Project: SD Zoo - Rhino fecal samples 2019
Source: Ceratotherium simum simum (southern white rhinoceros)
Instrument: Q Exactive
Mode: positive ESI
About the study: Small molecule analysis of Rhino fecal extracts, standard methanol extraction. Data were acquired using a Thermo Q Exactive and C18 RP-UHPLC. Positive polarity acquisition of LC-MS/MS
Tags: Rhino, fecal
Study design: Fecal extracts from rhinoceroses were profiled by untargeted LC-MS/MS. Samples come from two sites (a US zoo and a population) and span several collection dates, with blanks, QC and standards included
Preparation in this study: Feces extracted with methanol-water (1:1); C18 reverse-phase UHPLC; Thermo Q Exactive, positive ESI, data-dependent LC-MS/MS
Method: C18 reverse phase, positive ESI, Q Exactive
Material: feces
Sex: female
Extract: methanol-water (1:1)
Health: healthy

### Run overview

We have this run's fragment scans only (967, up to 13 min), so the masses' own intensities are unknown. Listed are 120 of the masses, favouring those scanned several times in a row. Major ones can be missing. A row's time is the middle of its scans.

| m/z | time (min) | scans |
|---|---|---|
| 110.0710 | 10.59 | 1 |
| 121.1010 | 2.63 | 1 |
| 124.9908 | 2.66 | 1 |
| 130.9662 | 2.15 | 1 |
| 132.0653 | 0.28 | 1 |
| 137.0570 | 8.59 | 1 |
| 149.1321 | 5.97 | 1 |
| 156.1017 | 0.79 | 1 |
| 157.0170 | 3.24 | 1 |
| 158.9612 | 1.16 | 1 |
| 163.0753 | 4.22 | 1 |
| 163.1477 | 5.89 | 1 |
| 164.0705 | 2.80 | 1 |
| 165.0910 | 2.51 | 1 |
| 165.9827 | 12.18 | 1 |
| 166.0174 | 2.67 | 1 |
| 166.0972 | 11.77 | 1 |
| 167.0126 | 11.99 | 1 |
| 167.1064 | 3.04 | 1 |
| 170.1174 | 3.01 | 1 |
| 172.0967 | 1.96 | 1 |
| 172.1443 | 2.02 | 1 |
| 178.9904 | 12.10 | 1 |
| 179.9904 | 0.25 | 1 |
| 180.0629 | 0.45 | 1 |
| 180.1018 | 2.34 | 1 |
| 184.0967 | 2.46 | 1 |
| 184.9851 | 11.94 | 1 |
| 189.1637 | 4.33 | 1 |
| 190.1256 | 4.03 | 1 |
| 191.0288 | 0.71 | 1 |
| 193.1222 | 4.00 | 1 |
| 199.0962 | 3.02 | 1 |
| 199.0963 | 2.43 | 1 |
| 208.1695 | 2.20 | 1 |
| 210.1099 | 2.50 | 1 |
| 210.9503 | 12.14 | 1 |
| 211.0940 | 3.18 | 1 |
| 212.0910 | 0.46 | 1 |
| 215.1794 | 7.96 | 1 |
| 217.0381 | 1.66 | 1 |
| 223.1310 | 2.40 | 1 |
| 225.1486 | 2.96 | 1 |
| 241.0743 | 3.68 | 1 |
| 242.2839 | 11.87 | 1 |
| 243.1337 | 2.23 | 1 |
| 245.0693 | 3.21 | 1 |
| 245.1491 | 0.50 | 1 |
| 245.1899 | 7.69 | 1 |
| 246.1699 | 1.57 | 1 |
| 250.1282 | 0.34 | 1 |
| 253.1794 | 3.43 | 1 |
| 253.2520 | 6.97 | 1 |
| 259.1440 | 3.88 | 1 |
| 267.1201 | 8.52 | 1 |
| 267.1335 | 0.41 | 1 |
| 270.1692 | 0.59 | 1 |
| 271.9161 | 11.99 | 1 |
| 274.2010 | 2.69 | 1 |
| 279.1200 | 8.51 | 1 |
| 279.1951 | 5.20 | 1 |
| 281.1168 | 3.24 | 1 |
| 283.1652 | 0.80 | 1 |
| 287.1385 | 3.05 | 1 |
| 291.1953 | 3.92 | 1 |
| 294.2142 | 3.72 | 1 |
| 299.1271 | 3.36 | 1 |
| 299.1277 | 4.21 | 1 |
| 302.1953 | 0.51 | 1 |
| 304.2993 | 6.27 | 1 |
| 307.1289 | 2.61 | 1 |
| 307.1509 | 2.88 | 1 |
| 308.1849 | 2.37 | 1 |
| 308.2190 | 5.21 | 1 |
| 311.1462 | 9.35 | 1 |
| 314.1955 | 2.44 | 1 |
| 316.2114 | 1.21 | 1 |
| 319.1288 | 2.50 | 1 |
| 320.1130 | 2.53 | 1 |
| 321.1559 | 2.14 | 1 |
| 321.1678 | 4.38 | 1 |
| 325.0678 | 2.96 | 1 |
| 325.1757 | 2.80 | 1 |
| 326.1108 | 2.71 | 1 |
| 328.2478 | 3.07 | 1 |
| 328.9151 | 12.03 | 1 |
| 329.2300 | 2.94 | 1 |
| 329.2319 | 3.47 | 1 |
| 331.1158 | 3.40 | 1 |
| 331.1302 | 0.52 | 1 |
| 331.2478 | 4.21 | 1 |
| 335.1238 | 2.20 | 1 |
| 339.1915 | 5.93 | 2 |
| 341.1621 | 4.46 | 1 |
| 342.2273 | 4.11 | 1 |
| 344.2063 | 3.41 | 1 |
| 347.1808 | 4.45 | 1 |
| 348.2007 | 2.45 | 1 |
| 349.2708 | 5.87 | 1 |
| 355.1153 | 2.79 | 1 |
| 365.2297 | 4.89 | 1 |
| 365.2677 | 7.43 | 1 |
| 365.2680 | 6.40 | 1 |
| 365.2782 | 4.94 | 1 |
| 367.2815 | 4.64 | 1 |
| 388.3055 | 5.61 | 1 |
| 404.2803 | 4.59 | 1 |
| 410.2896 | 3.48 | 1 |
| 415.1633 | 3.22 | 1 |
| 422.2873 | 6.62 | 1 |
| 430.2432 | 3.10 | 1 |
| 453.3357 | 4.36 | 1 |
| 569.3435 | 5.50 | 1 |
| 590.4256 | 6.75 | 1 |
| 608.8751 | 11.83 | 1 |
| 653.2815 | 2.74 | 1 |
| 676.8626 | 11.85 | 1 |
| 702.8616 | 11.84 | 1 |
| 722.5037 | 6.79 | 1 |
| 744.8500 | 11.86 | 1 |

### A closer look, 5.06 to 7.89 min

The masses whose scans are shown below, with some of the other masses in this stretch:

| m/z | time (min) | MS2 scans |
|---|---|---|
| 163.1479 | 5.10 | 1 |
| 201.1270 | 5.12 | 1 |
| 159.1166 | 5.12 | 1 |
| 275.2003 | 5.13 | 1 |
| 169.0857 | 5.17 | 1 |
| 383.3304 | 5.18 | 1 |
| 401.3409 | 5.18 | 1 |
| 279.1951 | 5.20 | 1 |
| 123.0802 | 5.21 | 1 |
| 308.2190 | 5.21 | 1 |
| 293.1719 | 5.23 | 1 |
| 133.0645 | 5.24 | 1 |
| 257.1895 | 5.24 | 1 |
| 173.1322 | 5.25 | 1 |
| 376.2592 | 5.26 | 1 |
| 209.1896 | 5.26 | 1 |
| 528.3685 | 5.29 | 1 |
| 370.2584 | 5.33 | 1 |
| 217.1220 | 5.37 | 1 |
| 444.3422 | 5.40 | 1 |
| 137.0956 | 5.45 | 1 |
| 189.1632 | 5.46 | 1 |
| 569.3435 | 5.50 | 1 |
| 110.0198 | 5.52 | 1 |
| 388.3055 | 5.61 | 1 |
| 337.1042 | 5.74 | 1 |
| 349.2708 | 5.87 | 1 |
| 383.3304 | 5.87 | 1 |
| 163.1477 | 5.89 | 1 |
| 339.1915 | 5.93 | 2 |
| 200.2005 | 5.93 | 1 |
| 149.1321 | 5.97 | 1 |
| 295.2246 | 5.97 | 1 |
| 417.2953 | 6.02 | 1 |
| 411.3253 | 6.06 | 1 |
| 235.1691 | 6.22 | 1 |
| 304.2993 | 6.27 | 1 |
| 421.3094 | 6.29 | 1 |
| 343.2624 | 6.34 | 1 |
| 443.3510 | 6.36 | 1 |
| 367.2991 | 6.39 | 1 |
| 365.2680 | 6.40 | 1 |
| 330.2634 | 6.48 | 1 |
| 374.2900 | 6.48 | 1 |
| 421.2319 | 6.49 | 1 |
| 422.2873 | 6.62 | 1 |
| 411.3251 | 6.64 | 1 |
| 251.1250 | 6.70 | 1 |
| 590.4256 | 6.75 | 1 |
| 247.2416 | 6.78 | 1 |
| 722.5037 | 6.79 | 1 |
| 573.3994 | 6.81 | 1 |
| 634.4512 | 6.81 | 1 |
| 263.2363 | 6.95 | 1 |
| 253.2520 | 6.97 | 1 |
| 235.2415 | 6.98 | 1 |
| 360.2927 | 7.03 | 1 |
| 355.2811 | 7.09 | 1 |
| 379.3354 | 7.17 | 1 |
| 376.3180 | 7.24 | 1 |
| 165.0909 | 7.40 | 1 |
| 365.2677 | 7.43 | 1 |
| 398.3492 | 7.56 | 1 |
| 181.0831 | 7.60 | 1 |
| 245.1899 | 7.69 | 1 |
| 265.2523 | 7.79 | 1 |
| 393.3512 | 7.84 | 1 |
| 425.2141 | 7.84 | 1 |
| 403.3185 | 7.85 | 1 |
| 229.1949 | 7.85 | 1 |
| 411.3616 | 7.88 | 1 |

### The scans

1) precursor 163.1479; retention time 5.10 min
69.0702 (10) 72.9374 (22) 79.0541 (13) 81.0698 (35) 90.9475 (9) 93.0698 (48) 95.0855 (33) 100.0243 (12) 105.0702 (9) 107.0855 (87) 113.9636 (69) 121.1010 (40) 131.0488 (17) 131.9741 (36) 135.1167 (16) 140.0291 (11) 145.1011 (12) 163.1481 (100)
Composition C12H19+; not identified further.
Annotated peaks:
  69.0702 = C5H9+ (loss of C7H10)
  79.0541 = C6H7+ (loss of C6H12)
  81.0698 = C6H9+ (loss of C6H10)
  93.0698 = C7H9+ (loss of C5H10)
  95.0855 = C7H11+ (loss of C5H8)
  105.0702 = C8H9+ (loss of C4H10)
  107.0855 = C8H11+ (loss of C4H8)
  121.1010 = C9H13+ (loss of C3H6)
  135.1167 = C10H15+ (loss of C2H4)
  163.1481 = C12H19+ (precursor)

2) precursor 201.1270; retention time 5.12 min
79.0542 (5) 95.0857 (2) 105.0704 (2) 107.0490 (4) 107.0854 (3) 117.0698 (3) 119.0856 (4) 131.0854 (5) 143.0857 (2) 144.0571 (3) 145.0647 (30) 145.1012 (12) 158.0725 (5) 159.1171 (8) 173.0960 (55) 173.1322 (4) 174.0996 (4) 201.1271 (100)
Composition C14H17O+; not identified further.
Ranked candidates for C14H18O2 [M+H-H2O]+:
  9% 3-(4-ethoxyphenyl)cyclohex-2-en-1-ol, CCOc1ccc(C2=CC(O)CCC2)cc1
  5% cyclopenten-1-yl-(4-ethoxyphenyl)methanol, CCOc1ccc(C(O)C2=CCCC2)cc1
  3% 6-(4-ethoxyphenyl)bicyclo[3.1.0]hexan-6-ol, CCOc1ccc(C2(O)C3CCCC32)cc1
  3% 1-(4-ethoxyphenyl)cyclohex-2-en-1-ol, CCOc1ccc(C2(O)C=CCCC2)cc1
  80% not listed
Annotated peaks:
  79.0542 = C6H7+
  105.0704 = C8H9+ (loss of C6H8O)
  107.0490 = C7H7O+ (loss of C7H10)
  107.0854 = C8H11+ (loss of C6H6O)
  117.0698 = C9H9+ (loss of C5H8O)
  119.0856 = C9H11+ (loss of C5H6O)
  131.0854 = C10H11+ (loss of C4H6O)
  145.0647 = C10H9O+ (loss of C4H8)
  145.1012 = C11H13+ (loss of C3H4O)
  159.1171 = C12H15+ (loss of C2H2O)
  173.0960 = C12H13O+ (loss of C2H4)
  173.1322 = C13H17+ (loss of CO)
  201.1271 = C14H17O+ (precursor)

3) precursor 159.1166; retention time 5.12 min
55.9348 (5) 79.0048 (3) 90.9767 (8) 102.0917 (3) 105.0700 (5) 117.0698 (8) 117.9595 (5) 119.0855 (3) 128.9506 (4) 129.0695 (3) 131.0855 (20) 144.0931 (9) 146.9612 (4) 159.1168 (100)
Composition C12H15+; not identified further.
Annotated peaks:
  105.0700 = C8H9+ (loss of C4H6)
  117.0698 = C9H9+ (loss of C3H6)
  119.0855 = C9H11+ (loss of C3H4)
  129.0695 = C10H9+ (loss of C2H6)
  131.0855 = C10H11+ (loss of C2H4)
  144.0931 = C11H12+•
  159.1168 = C12H15+ (precursor)

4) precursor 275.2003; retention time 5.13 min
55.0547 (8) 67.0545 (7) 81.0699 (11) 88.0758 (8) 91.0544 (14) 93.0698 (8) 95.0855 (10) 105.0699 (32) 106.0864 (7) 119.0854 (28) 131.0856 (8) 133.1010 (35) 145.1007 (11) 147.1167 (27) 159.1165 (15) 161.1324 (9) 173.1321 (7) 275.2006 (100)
[M+H-H2O]+ of FA 18:4;O, C18H28O3; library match, given at the level the spectrum supports. Class: fatty acid.
Annotated peaks:
  55.0547 = C4H7+
  67.0545 = C5H7+
  81.0699 = C6H9+
  91.0544 = C7H7+
  93.0698 = C7H9+
  95.0855 = C7H11+
  105.0699 = C8H9+
  119.0854 = C9H11+
  131.0856 = C10H11+
  133.1010 = C10H13+
  145.1007 = C11H13+
  147.1167 = C11H15+
  159.1165 = C12H15+
  161.1324 = C12H17+
  173.1321 = C13H17+
  275.2006 = C18H27O2+ (precursor)

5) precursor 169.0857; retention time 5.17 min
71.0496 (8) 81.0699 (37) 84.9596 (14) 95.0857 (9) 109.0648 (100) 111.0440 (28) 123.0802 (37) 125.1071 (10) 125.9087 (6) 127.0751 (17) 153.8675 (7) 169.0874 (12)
Ion C9H13O3+, likely [M+H]+ of C9H12O3; structure open.
Ranked candidates for C9H12O3 [M+H]+:
  18% 3-methyl-2-(3-oxobutyl)-2H-furan-5-one, CC(=O)CCC1OC(=O)C=C1C
  14% 3,5-dimethyl-5-(2-oxopropyl)furan-2-one, CC(=O)CC1(C)C=C(C)C(=O)O1
  7% CC(=O)CCC1=C(C)COC1=O (in silico)
  3% CC(=O)CC1OC(=O)C(C)=C1C (in silico)
  58% not listed
Annotated peaks:
  71.0496 = C4H7O+ (loss of C5H6O2)
  81.0699 = C6H9+ (loss of C3H4O3)
  95.0857 = C7H11+ (loss of C2H2O3)
  109.0648 = C7H9O+ (loss of C2H4O2)
  111.0440 = C6H7O2+ (loss of C3H6O)
  123.0802 = C8H11O+ (loss of CH2O2)
  127.0751 = C7H11O2+ (loss of C2H2O)
  169.0874 = C9H13O3+ (precursor)

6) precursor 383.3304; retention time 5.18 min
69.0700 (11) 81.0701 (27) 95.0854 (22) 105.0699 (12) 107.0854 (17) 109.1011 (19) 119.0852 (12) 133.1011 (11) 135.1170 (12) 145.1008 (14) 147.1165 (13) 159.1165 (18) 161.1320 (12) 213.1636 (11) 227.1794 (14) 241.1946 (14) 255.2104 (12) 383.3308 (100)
Composition C27H43O+; not identified further.
Annotated peaks:
  69.0700 = C5H9+
  81.0701 = C6H9+
  95.0854 = C7H11+
  105.0699 = C8H9+
  107.0854 = C8H11+
  109.1011 = C8H13+
  119.0852 = C9H11+
  133.1011 = C10H13+
  135.1170 = C10H15+
  145.1008 = C11H13+
  147.1165 = C11H15+
  159.1165 = C12H15+
  161.1320 = C12H17+
  213.1636 = C16H21+
  227.1794 = C17H23+
  241.1946 = C18H25+
  255.2104 = C19H27+
  383.3308 = C27H43O+ (precursor)

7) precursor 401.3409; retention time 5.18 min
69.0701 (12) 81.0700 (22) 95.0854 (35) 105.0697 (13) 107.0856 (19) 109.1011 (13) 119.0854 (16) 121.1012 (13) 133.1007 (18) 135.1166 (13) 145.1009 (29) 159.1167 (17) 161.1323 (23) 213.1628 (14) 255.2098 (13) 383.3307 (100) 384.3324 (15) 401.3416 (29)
Composition C27H45O2+; not identified further.
Annotated peaks:
  69.0701 = C5H9+
  81.0700 = C6H9+
  95.0854 = C7H11+
  105.0697 = C8H9+
  107.0856 = C8H11+
  109.1011 = C8H13+
  119.0854 = C9H11+
  121.1012 = C9H13+
  133.1007 = C10H13+
  135.1166 = C10H15+
  145.1009 = C11H13+
  159.1167 = C12H15+
  161.1323 = C12H17+
  213.1628 = C16H21+
  255.2098 = C19H27+
  383.3307 = C27H43O+ (loss of H2O)
  401.3416 = C27H45O2+ (precursor)

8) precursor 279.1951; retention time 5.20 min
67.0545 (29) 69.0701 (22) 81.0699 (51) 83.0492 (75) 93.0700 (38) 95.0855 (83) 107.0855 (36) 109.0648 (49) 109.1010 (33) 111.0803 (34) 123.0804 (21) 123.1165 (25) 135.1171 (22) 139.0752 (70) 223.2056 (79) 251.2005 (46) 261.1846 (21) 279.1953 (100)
Composition C17H27O3+; not identified further.
Annotated peaks:
  67.0545 = C5H7+
  69.0701 = C5H9+
  81.0699 = C6H9+
  83.0492 = C5H7O+
  93.0700 = C7H9+
  95.0855 = C7H11+
  107.0855 = C8H11+
  109.0648 = C7H9O+
  109.1010 = C8H13+
  111.0803 = C7H11O+
  123.0804 = C8H11O+
  123.1165 = C9H15+
  135.1171 = C10H15+
  139.0752 = C8H11O2+
  223.2056 = C15H27O+ (loss of C2O2)
  251.2005 = C16H27O2+ (loss of CO)
  261.1846 = C17H25O2+ (loss of H2O)
  279.1953 = C17H27O3+ (precursor)

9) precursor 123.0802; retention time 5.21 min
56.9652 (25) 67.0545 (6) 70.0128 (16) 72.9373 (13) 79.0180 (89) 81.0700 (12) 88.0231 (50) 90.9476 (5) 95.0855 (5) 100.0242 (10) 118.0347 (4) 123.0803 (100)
Ion C8H11O+, likely [M+H]+ of C8H10O; structure open.

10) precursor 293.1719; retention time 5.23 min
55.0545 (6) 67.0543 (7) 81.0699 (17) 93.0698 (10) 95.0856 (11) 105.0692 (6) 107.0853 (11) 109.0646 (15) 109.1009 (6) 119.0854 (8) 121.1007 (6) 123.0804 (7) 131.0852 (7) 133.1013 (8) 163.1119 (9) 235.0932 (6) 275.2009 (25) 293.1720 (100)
Ion C15H26NaO4+, likely [M+Na]+ of C15H26O4; structure open.
Annotated peaks:
  55.0545 = C4H7+
  67.0543 = C5H7+
  81.0699 = C6H9+
  93.0698 = C7H9+
  95.0856 = C7H11+
  105.0692 = C8H9+
  107.0853 = C8H11+
  109.0646 = C7H9O+
  109.1009 = C8H13+
  119.0854 = C9H11+
  121.1007 = C9H13+
  123.0804 = C8H11O+
  131.0852 = C10H11+
  133.1013 = C10H13+
  163.1119 = C11H15O+
  235.0932 = C11H16NaO4+ (loss of C4H10)
  293.1720 = C15H26NaO4+ (precursor)

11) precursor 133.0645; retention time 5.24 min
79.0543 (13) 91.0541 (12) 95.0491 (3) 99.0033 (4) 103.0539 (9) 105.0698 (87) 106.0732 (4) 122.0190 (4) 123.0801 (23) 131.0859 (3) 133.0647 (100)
Composition C9H9O+; not identified further. Likely class: Benzene and substituted derivatives.
Annotated peaks:
  79.0543 = C6H7+ (loss of C3H2O)
  91.0541 = C7H7+ (loss of C2H2O)
  103.0539 = C8H7+ (loss of CH2O)
  105.0698 = C8H9+ (loss of CO)
  133.0647 = C9H9O+ (precursor)

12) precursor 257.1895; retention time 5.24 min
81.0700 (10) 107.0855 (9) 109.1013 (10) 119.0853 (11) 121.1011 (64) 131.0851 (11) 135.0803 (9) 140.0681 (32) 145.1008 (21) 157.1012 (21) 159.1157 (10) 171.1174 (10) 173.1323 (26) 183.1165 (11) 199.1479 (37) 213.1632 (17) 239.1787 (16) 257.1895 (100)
Composition C18H25O+; not identified further. Likely class: Prenol lipids.
Ranked candidates for C18H26O2 [M+H-H2O]+:
  15% CC(=O)C=CC=C(C)C=CC1=C(C)C(O)CCC1(C)C
  11% CC(=O)C=CC=C(C)C=CC1C(C)=CC(O)CC1(C)C
  74% not listed
Annotated peaks:
  81.0700 = C6H9+
  107.0855 = C8H11+
  109.1013 = C8H13+
  119.0853 = C9H11+
  121.1011 = C9H13+
  131.0851 = C10H11+
  135.0803 = C9H11O+
  145.1008 = C11H13+
  157.1012 = C12H13+
  171.1174 = C13H15+ (loss of C5H10O)
  173.1323 = C13H17+ (loss of C5H8O)
  183.1165 = C14H15+ (loss of C4H10O)
  199.1479 = C15H19+ (loss of C3H6O)
  213.1632 = C16H21+ (loss of C2H4O)
  239.1787 = C18H23+ (loss of H2O)
  257.1895 = C18H25O+ (precursor)

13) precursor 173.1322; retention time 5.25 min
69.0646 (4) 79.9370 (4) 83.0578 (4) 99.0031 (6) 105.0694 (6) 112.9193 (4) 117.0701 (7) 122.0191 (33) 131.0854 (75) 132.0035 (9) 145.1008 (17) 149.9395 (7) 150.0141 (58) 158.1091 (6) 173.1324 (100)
Composition C13H17+; not identified further.

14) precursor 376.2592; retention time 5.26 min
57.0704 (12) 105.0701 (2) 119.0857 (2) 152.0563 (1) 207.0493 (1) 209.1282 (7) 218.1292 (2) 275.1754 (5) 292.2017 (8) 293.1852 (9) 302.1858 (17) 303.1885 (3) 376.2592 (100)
Likely CC(C)(C)C(=O)Nc1cc(NC(=O)C(C)(C)C)cc(NC(=O)C(C)(C)C)c1 (C21H33N3O3, [M+H]+).
Ranked candidates for C21H33N3O3 [M+H]+:
  75% CC(C)(C)C(=O)Nc1cc(NC(=O)C(C)(C)C)cc(NC(=O)C(C)(C)C)c1
  25% not listed
Annotated peaks:
  57.0704 = C4H9+ from *C(C)(C)C
  105.0701 = C8H9+
  119.0857 = C9H11+
  209.1282 = C11H17N2O2+
  218.1292 = C12H16N3O+
  275.1754 = C16H23N2O2+ from *c1cc(NC(=O)C(C)(C)C)cc(NC(=O)C(C)(C)C)c1
  292.2017 = C16H26N3O2+ from *Nc1cc(NC(=O)C(C)(C)C)cc(NC(=O)C(C)(C)C)c1
  293.1852 = C16H25N2O3+ (loss of C5H9N)
  302.1858 = C17H24N3O2+ (loss of C4H10O)
  376.2592 = C21H34N3O3+ (precursor)

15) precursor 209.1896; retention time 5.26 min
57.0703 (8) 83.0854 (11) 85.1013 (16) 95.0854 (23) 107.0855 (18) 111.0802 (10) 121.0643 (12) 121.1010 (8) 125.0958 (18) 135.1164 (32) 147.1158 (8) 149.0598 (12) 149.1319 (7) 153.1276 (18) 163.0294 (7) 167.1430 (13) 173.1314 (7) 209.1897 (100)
Composition C14H25O+; not identified further.
Annotated peaks:
  57.0703 = C4H9+
  83.0854 = C6H11+
  85.1013 = C6H13+
  95.0854 = C7H11+
  107.0855 = C8H11+
  111.0802 = C7H11O+ (loss of C7H14)
  121.1010 = C9H13+ (loss of C5H12O)
  125.0958 = C8H13O+ (loss of C6H12)
  135.1164 = C10H15+ (loss of C4H10O)
  147.1158 = C11H15+
  149.1319 = C11H17+ (loss of C3H8O)
  153.1276 = C10H17O+ (loss of C4H8)
  167.1430 = C11H19O+ (loss of C3H6)
  209.1897 = C14H25O+ (precursor)

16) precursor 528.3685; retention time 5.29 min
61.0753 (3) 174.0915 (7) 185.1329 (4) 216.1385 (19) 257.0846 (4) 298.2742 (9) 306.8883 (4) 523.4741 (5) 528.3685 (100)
Ion formula probably C32H50NO5+. A better scan would help confirm this.
Annotated peaks:
  174.0915 = C11H12NO+
  185.1329 = C14H17+
  216.1385 = C14H18NO+
  298.2742 = C18H36NO2+
  528.3685 = C32H50NO5+ (precursor)

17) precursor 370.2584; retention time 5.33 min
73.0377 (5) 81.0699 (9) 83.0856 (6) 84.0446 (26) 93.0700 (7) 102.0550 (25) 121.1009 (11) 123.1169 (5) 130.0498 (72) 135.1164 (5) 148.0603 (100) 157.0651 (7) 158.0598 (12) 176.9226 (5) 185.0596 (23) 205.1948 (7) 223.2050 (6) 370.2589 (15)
Ion C20H36NO5+, likely [M+H]+ of C20H35NO5; structure open.
Annotated peaks:
  81.0699 = C6H9+
  83.0856 = C6H11+
  84.0446 = C4H6NO+
  93.0700 = C7H9+
  102.0550 = C4H8NO2+
  121.1009 = C9H13+
  123.1169 = C9H15+
  130.0498 = C5H8NO3+
  135.1164 = C10H15+
  148.0603 = C5H10NO4+
  157.0651 = C11H9O+
  158.0598 = C10H8NO+
  185.0596 = C12H9O2+
  205.1948 = C15H25+
  223.2050 = C15H27O+
  370.2589 = C20H36NO5+ (precursor)

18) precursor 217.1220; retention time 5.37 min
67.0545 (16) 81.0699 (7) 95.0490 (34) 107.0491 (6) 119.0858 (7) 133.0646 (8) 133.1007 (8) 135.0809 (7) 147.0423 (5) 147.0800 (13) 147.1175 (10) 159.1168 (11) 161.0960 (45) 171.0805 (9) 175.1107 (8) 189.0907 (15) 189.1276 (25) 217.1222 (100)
Composition C14H17O2+; not identified further.
Annotated peaks:
  67.0545 = C5H7+
  81.0699 = C6H9+
  95.0490 = C6H7O+
  107.0491 = C7H7O+
  119.0858 = C9H11+ (loss of C5H6O2)
  133.0646 = C9H9O+ (loss of C5H8O)
  133.1007 = C10H13+ (loss of C4H4O2)
  135.0809 = C9H11O+ (loss of C5H6O)
  147.0800 = C10H11O+ (loss of C4H6O)
  147.1175 = C11H15+ (loss of C3H2O2)
  159.1168 = C12H15+ (loss of C2H2O2)
  161.0960 = C11H13O+ (loss of C3H4O)
  171.0805 = C12H11O+ (loss of C2H6O)
  175.1107 = C12H15O+ (loss of C2H2O)
  189.0907 = C12H13O2+ (loss of C2H4)
  189.1276 = C13H17O+ (loss of CO)
  217.1222 = C14H17O2+ (precursor)

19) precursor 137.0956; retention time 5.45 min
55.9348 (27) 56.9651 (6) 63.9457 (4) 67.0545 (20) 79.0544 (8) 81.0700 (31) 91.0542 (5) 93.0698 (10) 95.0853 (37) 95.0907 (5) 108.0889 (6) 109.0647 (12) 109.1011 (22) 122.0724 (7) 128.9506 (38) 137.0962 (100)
Composition C9H13O+; not identified further.
Annotated peaks:
  67.0545 = C5H7+ (loss of C4H6O)
  79.0544 = C6H7+ (loss of C3H6O)
  81.0700 = C6H9+ (loss of C3H4O)
  91.0542 = C7H7+ (loss of C2H6O)
  93.0698 = C7H9+ (loss of C2H4O)
  95.0853 = C7H11+ (loss of C2H2O)
  109.0647 = C7H9O+ (loss of C2H4)
  109.1011 = C8H13+ (loss of CO)
  122.0724 = C8H10O+•
  137.0962 = C9H13O+ (precursor)

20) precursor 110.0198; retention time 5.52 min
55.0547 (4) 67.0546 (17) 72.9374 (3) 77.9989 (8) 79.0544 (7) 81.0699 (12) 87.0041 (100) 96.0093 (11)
Not annotated.

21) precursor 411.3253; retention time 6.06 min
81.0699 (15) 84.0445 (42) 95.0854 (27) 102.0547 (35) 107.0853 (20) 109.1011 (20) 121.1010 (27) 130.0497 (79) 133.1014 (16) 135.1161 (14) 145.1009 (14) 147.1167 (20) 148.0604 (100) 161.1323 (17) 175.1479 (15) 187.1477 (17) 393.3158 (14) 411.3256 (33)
Ion formula probably C28H43O2+. This spectrum alone may not be enough to confirm it.
Annotated peaks:
  81.0699 = C6H9+
  95.0854 = C7H11+
  107.0853 = C8H11+
  109.1011 = C8H13+
  121.1010 = C9H13+
  133.1014 = C10H13+
  135.1161 = C10H15+
  145.1009 = C11H13+
  147.1167 = C11H15+
  161.1323 = C12H17+
  175.1479 = C13H19+
  187.1477 = C14H19+
  393.3158 = C28H41O+ (loss of H2O)
  411.3256 = C28H43O2+ (precursor)

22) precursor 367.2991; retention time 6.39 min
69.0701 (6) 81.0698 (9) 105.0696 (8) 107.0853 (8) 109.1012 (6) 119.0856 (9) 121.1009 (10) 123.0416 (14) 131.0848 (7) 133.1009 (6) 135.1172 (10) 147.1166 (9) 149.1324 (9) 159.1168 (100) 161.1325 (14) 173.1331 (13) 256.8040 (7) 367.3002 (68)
Ion formula probably C26H39O+.
Ranked candidates for C26H38O [M+H]+:
  19% Cc1ccc(C2CCC3C4CCC5CC(O)CCC5(C)C4CCC23C)cc1
  7% Cc1cccc(C2CCC3C4CCC5CC(O)CCC5(C)C4CCC23C)c1
  74% not listed
Annotated peaks:
  69.0701 = C5H9+
  81.0698 = C6H9+
  105.0696 = C8H9+
  107.0853 = C8H11+
  109.1012 = C8H13+
  119.0856 = C9H11+
  121.1009 = C9H13+
  131.0848 = C10H11+
  133.1009 = C10H13+
  135.1172 = C10H15+
  147.1166 = C11H15+
  149.1324 = C11H17+
  159.1168 = C12H15+
  161.1325 = C12H17+
  173.1331 = C13H17+
  367.3002 = C26H39O+ (precursor)

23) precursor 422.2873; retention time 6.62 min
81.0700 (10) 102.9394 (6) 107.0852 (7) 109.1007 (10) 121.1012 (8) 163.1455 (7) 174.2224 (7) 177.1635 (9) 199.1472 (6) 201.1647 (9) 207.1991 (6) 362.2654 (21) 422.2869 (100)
Ion formula probably C22H41NNaO5+.
Annotated peaks:
  81.0700 = C6H9+
  107.0852 = C8H11+
  109.1007 = C8H13+
  121.1012 = C9H13+
  177.1635 = C13H21+
  199.1472 = C15H19+
  362.2654 = C20H37NNaO3+ (loss of C2H4O2)
  422.2869 = C22H41NNaO5+ (precursor)

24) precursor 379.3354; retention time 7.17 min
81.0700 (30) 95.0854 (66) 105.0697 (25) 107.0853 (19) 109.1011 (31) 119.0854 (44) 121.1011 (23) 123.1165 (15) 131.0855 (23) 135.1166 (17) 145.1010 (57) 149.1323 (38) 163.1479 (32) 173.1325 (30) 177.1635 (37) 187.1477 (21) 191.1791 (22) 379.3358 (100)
Ion formula probably C28H43+. This spectrum alone may not be enough to confirm it.
Ranked candidates:
  14% Ergosterol, CC(C)C(C)C=CC(C)C1CCC2C3=CC=C4CC(O)CCC4(C)C3CCC21C as [M+H-H2O]+
  4% CC(C)C(C)C=CC(C)C1CCC2C3C(O)C=C4CC(O)CCC4(C)C3CCC12C as [M+H-2H2O]+
  82% not listed
Annotated peaks:
  81.0700 = C6H9+
  95.0854 = C7H11+
  105.0697 = C8H9+
  107.0853 = C8H11+
  109.1011 = C8H13+
  119.0854 = C9H11+
  121.1011 = C9H13+
  123.1165 = C9H15+
  131.0855 = C10H11+
  135.1166 = C10H15+
  145.1010 = C11H13+
  149.1323 = C11H17+
  163.1479 = C12H19+
  173.1325 = C13H17+
  177.1635 = C13H21+
  187.1477 = C14H19+
  191.1791 = C14H23+
  379.3358 = C28H43+ (precursor)

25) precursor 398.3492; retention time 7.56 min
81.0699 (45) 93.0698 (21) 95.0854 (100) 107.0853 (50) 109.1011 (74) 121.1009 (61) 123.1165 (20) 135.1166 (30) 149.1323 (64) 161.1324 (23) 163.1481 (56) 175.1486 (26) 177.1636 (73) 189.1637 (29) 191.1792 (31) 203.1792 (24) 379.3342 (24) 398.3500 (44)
Fragments with one fitting formula: 163.1481 C12H19+, 161.1324 C12H17+, 149.1323 C11H17+, 135.1166 C10H15+, 123.1165 C9H15+, 121.1009 C9H13+, 109.1011 C8H13+, 107.0853 C8H11+, 95.0854 C7H11+, 93.0698 C7H9+, 81.0699 C6H9+.

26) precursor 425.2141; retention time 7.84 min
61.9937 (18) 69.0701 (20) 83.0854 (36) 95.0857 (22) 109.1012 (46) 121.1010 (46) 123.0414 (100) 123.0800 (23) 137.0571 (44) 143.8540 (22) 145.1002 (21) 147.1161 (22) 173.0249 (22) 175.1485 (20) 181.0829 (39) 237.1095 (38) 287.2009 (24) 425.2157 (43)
Ion formula probably C20H34NaO8+. This spectrum alone may not be enough to confirm it.
Annotated peaks:
  69.0701 = C5H9+
  83.0854 = C6H11+
  95.0857 = C7H11+
  109.1012 = C8H13+
  121.1010 = C9H13+
  123.0414 = C5H8NaO2+
  123.0800 = C8H11O+
  137.0571 = C6H10NaO2+
  145.1002 = C11H13+
  147.1161 = C11H15+
  175.1485 = C13H19+
  181.0829 = C8H14NaO3+
  237.1095 = C11H18NaO4+
  287.2009 = C19H27O2+
  425.2157 = C20H34NaO8+ (precursor)

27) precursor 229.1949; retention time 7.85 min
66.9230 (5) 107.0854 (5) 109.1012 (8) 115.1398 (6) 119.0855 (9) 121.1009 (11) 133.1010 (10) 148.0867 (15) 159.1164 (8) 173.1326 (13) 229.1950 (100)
Composition C17H25+; not identified further.
Annotated peaks:
  107.0854 = C8H11+
  109.1012 = C8H13+
  119.0855 = C9H11+
  121.1009 = C9H13+
  133.1010 = C10H13+ (loss of C7H12)
  159.1164 = C12H15+ (loss of C5H10)
  173.1326 = C13H17+ (loss of C4H8)
  229.1950 = C17H25+ (precursor)

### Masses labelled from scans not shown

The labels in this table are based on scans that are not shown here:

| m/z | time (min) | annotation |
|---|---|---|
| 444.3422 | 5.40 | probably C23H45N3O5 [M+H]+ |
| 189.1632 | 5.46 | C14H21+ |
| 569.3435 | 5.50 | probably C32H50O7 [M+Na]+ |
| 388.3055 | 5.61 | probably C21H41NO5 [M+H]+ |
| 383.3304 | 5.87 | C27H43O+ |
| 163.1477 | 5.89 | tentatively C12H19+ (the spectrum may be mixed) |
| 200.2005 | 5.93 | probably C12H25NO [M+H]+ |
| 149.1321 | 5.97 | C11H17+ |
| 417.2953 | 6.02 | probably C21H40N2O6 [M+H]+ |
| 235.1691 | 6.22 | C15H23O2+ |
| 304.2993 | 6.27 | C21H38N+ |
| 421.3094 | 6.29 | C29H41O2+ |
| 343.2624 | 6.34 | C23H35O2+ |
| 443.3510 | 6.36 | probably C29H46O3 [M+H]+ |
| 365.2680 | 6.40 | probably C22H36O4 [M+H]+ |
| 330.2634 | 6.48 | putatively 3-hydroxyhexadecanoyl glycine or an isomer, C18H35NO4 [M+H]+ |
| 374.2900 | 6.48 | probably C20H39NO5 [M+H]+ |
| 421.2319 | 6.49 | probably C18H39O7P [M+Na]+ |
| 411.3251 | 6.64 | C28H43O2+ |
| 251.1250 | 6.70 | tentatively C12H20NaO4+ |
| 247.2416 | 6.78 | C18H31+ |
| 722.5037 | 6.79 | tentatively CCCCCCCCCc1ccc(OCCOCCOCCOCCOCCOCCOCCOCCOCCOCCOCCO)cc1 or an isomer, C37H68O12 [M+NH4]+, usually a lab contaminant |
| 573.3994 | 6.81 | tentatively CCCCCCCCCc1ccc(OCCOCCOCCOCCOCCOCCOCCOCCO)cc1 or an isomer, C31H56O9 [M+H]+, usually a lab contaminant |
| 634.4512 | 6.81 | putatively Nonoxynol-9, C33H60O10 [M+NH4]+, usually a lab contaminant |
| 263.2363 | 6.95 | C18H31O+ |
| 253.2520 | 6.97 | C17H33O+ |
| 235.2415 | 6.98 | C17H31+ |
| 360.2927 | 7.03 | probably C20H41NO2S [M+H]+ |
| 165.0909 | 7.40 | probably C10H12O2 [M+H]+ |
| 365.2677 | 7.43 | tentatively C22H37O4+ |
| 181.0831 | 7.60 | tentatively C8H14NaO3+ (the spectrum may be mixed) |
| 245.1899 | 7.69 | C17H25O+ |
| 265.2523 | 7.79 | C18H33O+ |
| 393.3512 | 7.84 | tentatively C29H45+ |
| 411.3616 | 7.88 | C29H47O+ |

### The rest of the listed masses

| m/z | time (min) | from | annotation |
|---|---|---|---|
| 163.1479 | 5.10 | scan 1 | C12H19+ |
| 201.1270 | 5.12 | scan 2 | C14H17O+ |
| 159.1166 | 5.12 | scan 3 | C12H15+ |
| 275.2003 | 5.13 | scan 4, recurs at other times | putatively FA 18:4;O, C18H28O3 [M+H-H2O]+ (perhaps background, or a peak's tail) |
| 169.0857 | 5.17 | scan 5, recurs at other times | probably C9H12O3 [M+H]+ (perhaps background, or a peak's tail) |
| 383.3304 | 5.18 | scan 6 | C27H43O+ |
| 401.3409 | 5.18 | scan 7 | C27H45O2+ |
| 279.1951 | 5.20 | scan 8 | C17H27O3+ |
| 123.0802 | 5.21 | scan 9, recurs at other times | probably C8H10O [M+H]+ (perhaps background, or a peak's tail) |
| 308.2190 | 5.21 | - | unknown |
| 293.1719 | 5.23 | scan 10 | probably C15H26O4 [M+Na]+ |
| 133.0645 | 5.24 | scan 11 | C9H9O+ |
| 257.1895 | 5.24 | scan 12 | C18H25O+ |
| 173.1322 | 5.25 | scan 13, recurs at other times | probably C13H17+ (perhaps background, or a peak's tail) |
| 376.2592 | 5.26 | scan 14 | likely CC(C)(C)C(=O)Nc1cc(NC(=O)C(C)(C)C)cc(NC(=O)C(C)(C)C)c1, C21H33N3O3 [M+H]+, usually a lab contaminant |
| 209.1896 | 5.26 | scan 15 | C14H25O+ |
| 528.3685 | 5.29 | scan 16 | tentatively C32H50NO5+ |
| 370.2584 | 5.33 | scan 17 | probably C20H35NO5 [M+H]+ |
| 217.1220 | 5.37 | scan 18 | C14H17O2+ |
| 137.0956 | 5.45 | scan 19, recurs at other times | C9H13O+ (perhaps background, or a peak's tail) |
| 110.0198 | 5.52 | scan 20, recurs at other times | unknown (perhaps background, or a peak's tail) |
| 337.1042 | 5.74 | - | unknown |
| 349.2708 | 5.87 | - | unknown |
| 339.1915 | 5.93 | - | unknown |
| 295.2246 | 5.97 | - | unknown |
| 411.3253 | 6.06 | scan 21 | tentatively C28H43O2+ |
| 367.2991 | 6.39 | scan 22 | tentatively C26H39O+ |
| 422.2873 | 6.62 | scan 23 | tentatively C22H41NNaO5+ |
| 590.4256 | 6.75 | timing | probably [M+NH4]+ of the molecule that gives 573.3994 (tentatively CCCCCCCCCc1ccc(OCCOCCOCCOCCOCCOCCOCCOCCO)cc1 or an isomer), usually a lab contaminant |
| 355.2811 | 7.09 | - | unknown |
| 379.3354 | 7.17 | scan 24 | tentatively C28H43+ |
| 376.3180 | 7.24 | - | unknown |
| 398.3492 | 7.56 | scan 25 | unknown |
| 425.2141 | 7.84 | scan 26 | tentatively C20H34NaO8+ |
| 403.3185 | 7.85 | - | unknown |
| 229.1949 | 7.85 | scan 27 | C17H25+ |

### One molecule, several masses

- At 6.81 min, 2 masses probably come from one molecule, tentatively CCCCCCCCCc1ccc(OCCOCCOCCOCCOCCOCCOCCOCCO)cc1 or an isomer (C31H56O9), usually a lab contaminant: 573.3994 [M+H]+ and 590.4256 [M+NH4]+.